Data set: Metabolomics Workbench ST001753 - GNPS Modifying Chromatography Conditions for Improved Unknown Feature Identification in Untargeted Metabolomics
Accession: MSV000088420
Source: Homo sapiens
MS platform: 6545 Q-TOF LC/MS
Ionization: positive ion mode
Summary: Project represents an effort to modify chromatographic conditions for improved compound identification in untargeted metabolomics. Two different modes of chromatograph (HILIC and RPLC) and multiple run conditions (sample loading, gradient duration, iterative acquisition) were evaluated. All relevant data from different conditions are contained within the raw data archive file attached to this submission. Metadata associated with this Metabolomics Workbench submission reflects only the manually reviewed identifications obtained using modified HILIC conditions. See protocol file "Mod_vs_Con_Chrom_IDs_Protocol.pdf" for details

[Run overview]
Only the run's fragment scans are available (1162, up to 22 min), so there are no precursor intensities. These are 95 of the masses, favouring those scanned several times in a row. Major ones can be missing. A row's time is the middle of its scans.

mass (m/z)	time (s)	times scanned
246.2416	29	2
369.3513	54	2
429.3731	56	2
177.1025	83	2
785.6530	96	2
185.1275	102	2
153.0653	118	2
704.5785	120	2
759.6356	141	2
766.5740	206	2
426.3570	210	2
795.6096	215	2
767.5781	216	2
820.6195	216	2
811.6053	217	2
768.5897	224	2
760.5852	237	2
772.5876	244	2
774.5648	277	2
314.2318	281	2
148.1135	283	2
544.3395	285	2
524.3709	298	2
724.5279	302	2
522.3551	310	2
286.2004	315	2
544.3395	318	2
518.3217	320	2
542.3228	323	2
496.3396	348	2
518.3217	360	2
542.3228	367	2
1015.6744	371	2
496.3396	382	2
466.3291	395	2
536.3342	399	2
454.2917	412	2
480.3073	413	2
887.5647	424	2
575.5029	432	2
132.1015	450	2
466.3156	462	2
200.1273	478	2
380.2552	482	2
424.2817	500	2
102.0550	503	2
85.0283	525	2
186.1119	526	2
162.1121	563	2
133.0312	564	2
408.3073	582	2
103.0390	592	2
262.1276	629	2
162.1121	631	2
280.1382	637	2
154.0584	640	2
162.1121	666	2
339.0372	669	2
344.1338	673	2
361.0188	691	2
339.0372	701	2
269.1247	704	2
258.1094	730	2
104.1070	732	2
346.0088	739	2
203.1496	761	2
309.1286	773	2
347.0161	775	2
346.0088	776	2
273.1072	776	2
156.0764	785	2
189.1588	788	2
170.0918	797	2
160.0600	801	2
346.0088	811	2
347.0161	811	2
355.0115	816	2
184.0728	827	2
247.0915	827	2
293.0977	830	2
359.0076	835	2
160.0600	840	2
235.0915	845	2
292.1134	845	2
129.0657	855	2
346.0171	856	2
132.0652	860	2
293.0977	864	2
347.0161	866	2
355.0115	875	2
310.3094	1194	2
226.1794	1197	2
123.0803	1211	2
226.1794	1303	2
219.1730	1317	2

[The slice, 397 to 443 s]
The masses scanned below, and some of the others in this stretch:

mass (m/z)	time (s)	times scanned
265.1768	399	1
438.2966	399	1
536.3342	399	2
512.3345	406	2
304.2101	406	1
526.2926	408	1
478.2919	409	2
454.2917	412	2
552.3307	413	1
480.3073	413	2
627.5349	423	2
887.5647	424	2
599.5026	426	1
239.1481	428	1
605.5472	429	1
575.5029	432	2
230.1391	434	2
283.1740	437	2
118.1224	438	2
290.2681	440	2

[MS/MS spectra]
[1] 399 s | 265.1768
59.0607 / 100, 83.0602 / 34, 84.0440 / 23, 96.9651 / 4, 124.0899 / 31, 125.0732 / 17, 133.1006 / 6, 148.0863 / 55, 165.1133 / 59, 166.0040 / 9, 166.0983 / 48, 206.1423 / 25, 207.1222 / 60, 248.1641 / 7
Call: Low-mass fragments fit 148.0863 C8H10N3+, 59.0607 C2H7N2+.

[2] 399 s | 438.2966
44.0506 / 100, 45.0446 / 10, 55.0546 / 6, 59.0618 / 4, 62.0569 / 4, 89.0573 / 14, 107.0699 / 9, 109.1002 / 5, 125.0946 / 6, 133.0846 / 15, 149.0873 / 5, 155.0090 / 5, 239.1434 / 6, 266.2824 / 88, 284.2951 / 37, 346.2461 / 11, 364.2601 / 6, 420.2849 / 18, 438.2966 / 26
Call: Losses from the precursor: H2O to 420.2849. Low-mass fragments fit 109.1002 C8H13+, 107.0699 C4H11O3+, 55.0546 C4H7+.

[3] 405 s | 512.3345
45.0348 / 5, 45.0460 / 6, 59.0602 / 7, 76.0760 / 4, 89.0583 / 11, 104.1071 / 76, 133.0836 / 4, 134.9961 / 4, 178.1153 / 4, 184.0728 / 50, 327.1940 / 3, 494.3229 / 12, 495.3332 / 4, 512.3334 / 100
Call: A weak lead: LPC 16:0;O, C24H50NO8P, [M+H]+.
Fragment ions:
  m/z 76.0760 C3H10NO+
  m/z 104.1071 C5H14NO+
  m/z 184.0728 C5H15NO4P+
  m/z 327.1940 C14H32O6P+
  m/z 494.3229 C24H49NO7P+ (H2O lost)
  m/z 512.3334 C24H51NO8P+ precursor

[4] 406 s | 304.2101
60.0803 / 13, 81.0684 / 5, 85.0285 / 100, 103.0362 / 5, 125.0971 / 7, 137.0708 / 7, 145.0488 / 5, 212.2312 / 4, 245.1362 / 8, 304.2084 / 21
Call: acylcarnitine; CAR 8:0;O; C15H29NO5; [M+H]+.
Fragment ions:
  m/z 60.0803 C3H10N+
  m/z 85.0285 C4H5O2+
  m/z 145.0488 C6H9O4+
  m/z 304.2084 C15H30NO5+ precursor

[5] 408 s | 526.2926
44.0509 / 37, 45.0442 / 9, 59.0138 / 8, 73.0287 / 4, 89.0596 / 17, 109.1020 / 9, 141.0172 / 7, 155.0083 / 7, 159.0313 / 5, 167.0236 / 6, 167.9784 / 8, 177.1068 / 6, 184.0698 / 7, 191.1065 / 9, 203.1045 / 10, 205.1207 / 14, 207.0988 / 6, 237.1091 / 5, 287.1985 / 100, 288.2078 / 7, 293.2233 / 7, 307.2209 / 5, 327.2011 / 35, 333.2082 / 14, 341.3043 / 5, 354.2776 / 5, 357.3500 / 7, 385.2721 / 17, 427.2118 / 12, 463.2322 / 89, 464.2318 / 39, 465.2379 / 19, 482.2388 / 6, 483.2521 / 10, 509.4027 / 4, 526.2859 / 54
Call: Losses from the precursor: C2H8NO4P to 385.2721. Low-mass fragments fit 89.0596 C4H9O2+. Often a marker: 89.0596 (polyethylene glycol unit); isomers are possible.

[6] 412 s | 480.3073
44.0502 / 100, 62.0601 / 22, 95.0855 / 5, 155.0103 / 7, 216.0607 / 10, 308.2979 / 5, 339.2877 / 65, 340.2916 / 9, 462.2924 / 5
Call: Lipid: LPE 18:1 (C23H46NO7P, [M+H]+). Double-bond position and branching are not determined.
Fragment ions:
  m/z 44.0502 C2H6N+
  m/z 62.0601 C2H8NO+
  m/z 95.0855 C7H11+
  m/z 155.0103 C3H8O5P+
  m/z 339.2877 C21H39O3+

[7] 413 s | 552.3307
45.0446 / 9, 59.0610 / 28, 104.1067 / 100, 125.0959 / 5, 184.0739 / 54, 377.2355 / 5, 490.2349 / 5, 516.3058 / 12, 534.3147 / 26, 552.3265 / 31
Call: Low-mass fragments fit 104.1067 C5H14NO+, 59.0610 C2H7N2+. Often a marker: 104.1067 (choline); isomers are possible.

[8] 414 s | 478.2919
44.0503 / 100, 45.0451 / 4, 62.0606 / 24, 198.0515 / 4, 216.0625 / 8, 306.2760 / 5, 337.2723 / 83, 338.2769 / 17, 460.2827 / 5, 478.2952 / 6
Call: Level 3: LPE 18:2 | C23H44NO7P | [M+H]+.
Fragment ions:
  m/z 44.0503 C2H6N+
  m/z 62.0606 C2H8NO+
  m/z 198.0515 C5H13NO5P+
  m/z 216.0625 C5H15NO6P+
  m/z 337.2723 C21H37O3+
  m/z 460.2827 C23H43NO6P+ (H2O lost)
  m/z 478.2952 C23H45NO7P+ precursor

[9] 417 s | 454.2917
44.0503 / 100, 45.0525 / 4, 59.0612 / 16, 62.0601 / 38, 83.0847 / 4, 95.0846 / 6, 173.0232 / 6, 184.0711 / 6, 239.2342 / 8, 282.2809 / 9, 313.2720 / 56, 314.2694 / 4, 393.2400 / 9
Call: Ion formula C21H45NO7P+; adduct and structure open.
Fragment ions:
  m/z 44.0503 C2H6N+
  m/z 62.0601 C2H8NO+
  m/z 83.0847 C6H11+
  m/z 95.0846 C7H11+
  m/z 313.2720 C19H37O3+
  m/z 314.2694 C18H36NO3+
  m/z 393.2400 C19H38O6P+ (C2H7NO lost)

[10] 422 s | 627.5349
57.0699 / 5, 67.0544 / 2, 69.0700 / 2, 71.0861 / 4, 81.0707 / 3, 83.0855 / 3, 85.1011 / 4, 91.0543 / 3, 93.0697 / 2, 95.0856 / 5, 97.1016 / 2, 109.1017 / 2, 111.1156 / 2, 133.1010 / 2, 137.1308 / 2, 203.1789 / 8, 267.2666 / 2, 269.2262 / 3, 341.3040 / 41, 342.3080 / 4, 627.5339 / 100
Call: Likely formula C41H72O5 ([M+H-H2O]+, ion C41H71O4+).
Fragment ions:
  m/z 57.0699 C4H9+
  m/z 67.0544 C5H7+
  m/z 69.0700 C5H9+
  m/z 71.0861 C5H11+
  m/z 81.0707 C6H9+
  m/z 83.0855 C6H11+
  m/z 85.1011 C6H13+
  m/z 91.0543 C7H7+
  m/z 93.0697 C7H9+
  m/z 95.0856 C7H11+
  m/z 97.1016 C7H13+
  m/z 109.1017 C8H13+
  m/z 133.1010 C10H13+
  m/z 203.1789 C15H23+
  m/z 267.2666 C18H35O+
  m/z 269.2262 C20H29+
  m/z 341.3040 C21H41O3+
  m/z 627.5339 C41H71O4+ precursor

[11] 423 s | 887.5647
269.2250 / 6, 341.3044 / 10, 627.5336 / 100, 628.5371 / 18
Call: Likely formula C47H83O13P ([M+H]+, ion C47H84O13P+).
Fragment ions:
  m/z 269.2250 C20H29+
  m/z 341.3044 C21H41O3+
  m/z 627.5336 C41H71O4+

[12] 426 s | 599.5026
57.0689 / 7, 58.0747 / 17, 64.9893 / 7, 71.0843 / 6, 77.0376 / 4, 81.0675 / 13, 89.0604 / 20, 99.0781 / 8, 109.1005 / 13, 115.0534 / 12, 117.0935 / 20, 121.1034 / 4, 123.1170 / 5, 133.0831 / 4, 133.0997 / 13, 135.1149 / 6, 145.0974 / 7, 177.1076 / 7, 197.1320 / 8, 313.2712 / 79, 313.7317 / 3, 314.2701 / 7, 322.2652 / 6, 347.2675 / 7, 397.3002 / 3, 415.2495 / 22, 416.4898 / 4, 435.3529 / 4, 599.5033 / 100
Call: Low-mass fragments fit 123.1170 C9H15+, 115.0534 C9H7+, 109.1005 C8H13+, 89.0604 C4H9O2+, 77.0376 C6H5+, 57.0689 C4H9+. Often a marker: 89.0604 (polyethylene glycol unit); isomers are possible.

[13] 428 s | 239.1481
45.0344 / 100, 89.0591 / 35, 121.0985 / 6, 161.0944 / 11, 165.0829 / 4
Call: Likely pentaethylene glycol, OCCOCCOCCOCCOCCO (C10H22O6, [M+H]+).
Structure candidates for C10H22O6 [M+H]+, most likely first:
  pentaethylene glycol, OCCOCCOCCOCCOCCO, p=81%
  other, p=19%
Fragment ions:
  m/z 45.0344 C2H5O+
  m/z 89.0591 C4H9O2+ (piece *CCOCCO)

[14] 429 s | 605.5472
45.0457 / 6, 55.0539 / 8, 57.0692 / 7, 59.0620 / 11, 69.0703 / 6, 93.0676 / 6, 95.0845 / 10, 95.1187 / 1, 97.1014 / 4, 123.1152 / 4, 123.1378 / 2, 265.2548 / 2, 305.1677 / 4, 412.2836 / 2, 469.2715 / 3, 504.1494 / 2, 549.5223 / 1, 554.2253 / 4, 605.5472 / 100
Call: Best ion formula, uncertain: C39H73O4+. A better scan would help confirm this.

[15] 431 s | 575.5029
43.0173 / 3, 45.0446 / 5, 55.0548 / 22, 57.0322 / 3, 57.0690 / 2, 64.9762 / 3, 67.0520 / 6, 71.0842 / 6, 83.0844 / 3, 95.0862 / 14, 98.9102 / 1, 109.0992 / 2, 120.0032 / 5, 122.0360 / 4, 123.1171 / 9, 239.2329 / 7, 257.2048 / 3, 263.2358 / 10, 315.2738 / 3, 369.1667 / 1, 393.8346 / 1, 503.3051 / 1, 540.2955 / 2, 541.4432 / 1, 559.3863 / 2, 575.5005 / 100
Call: Best ion formula, uncertain: C37H67O4+.
Fragment ions:
  m/z 43.0173 C2H3O+
  m/z 55.0548 C4H7+
  m/z 57.0690 C4H9+
  m/z 95.0862 C7H11+
  m/z 122.0360 C7H6O2+•
  m/z 123.1171 C9H15+
  m/z 263.2358 C18H31O+
  m/z 575.5005 C37H67O4+ precursor

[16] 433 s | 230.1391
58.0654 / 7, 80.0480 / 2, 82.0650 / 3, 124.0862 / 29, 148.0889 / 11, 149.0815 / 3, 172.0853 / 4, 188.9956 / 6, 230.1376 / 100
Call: Low-mass fragments fit 124.0862 C6H10N3+, 82.0650 C5H8N+, 58.0654 C3H8N+.

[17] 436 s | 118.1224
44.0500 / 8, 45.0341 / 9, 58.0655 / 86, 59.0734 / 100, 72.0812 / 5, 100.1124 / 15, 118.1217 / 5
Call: Likely N,N-Diethylethanolamine, CCN(CC)CCO (C6H15NO, [M+H]+).
Structure candidates for C6H15NO [M+H]+, most likely first:
  N,N-Diethylethanolamine, CCN(CC)CCO, p=80%
  other, p=20%
Fragment ions:
  m/z 44.0500 C2H6N+ (C4H10O lost)
  m/z 45.0341 C2H5O+ (C4H11N lost)
  m/z 58.0655 C3H8N+ (C3H8O lost)
  m/z 72.0812 C4H10N+ (C2H6O lost)
  m/z 100.1124 C6H14N+ (H2O lost)
  m/z 118.1217 C6H16NO+ precursor

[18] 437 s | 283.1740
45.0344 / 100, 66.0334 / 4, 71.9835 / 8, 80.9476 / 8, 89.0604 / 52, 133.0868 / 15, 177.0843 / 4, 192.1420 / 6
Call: Best ion formula, uncertain: C12H27O7+. This ion alone may not settle the call.
Fragment ions:
  m/z 45.0344 C2H5O+
  m/z 89.0604 C4H9O2+

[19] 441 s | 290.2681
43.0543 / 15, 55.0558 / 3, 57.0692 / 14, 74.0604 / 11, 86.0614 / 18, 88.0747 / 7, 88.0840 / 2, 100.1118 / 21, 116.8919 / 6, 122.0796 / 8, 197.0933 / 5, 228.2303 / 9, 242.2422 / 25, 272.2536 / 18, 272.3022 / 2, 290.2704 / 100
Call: Likely formula C16H35NO3 ([M+H]+, ion C16H36NO3+).

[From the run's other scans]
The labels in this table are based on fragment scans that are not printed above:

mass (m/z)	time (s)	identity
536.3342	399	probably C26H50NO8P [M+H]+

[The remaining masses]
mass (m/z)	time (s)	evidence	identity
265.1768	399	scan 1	unknown
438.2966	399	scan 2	unknown
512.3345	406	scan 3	tentatively LPC 16:0;O, C24H50NO8P [M+H]+
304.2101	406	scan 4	CAR 8:0;O, C15H29NO5 [M+H]+
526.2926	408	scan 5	unknown
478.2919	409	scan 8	LPE 18:2, C23H44NO7P [M+H]+
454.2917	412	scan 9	C21H45NO7P+
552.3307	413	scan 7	unknown
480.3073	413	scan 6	LPE 18:1, C23H46NO7P [M+H]+
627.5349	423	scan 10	probably C41H72O5 [M+H-H2O]+
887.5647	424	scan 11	probably C47H83O13P [M+H]+
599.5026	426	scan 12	unknown
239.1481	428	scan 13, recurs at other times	likely pentaethylene glycol, C10H22O6 [M+H]+, usually a lab contaminant (perhaps background, or a peak's tail)
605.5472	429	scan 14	tentatively C39H73O4+
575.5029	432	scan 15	tentatively C37H67O4+
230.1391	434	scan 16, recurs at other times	unknown (perhaps background, or a peak's tail)
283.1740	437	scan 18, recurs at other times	tentatively C12H27O7+ (perhaps background, or a peak's tail)
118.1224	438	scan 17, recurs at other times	likely N,N-Diethylethanolamine, C6H15NO [M+H]+, usually a lab contaminant (perhaps background, or a peak's tail)
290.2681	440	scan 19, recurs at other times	probably C16H35NO3 [M+H]+ (perhaps background, or a peak's tail)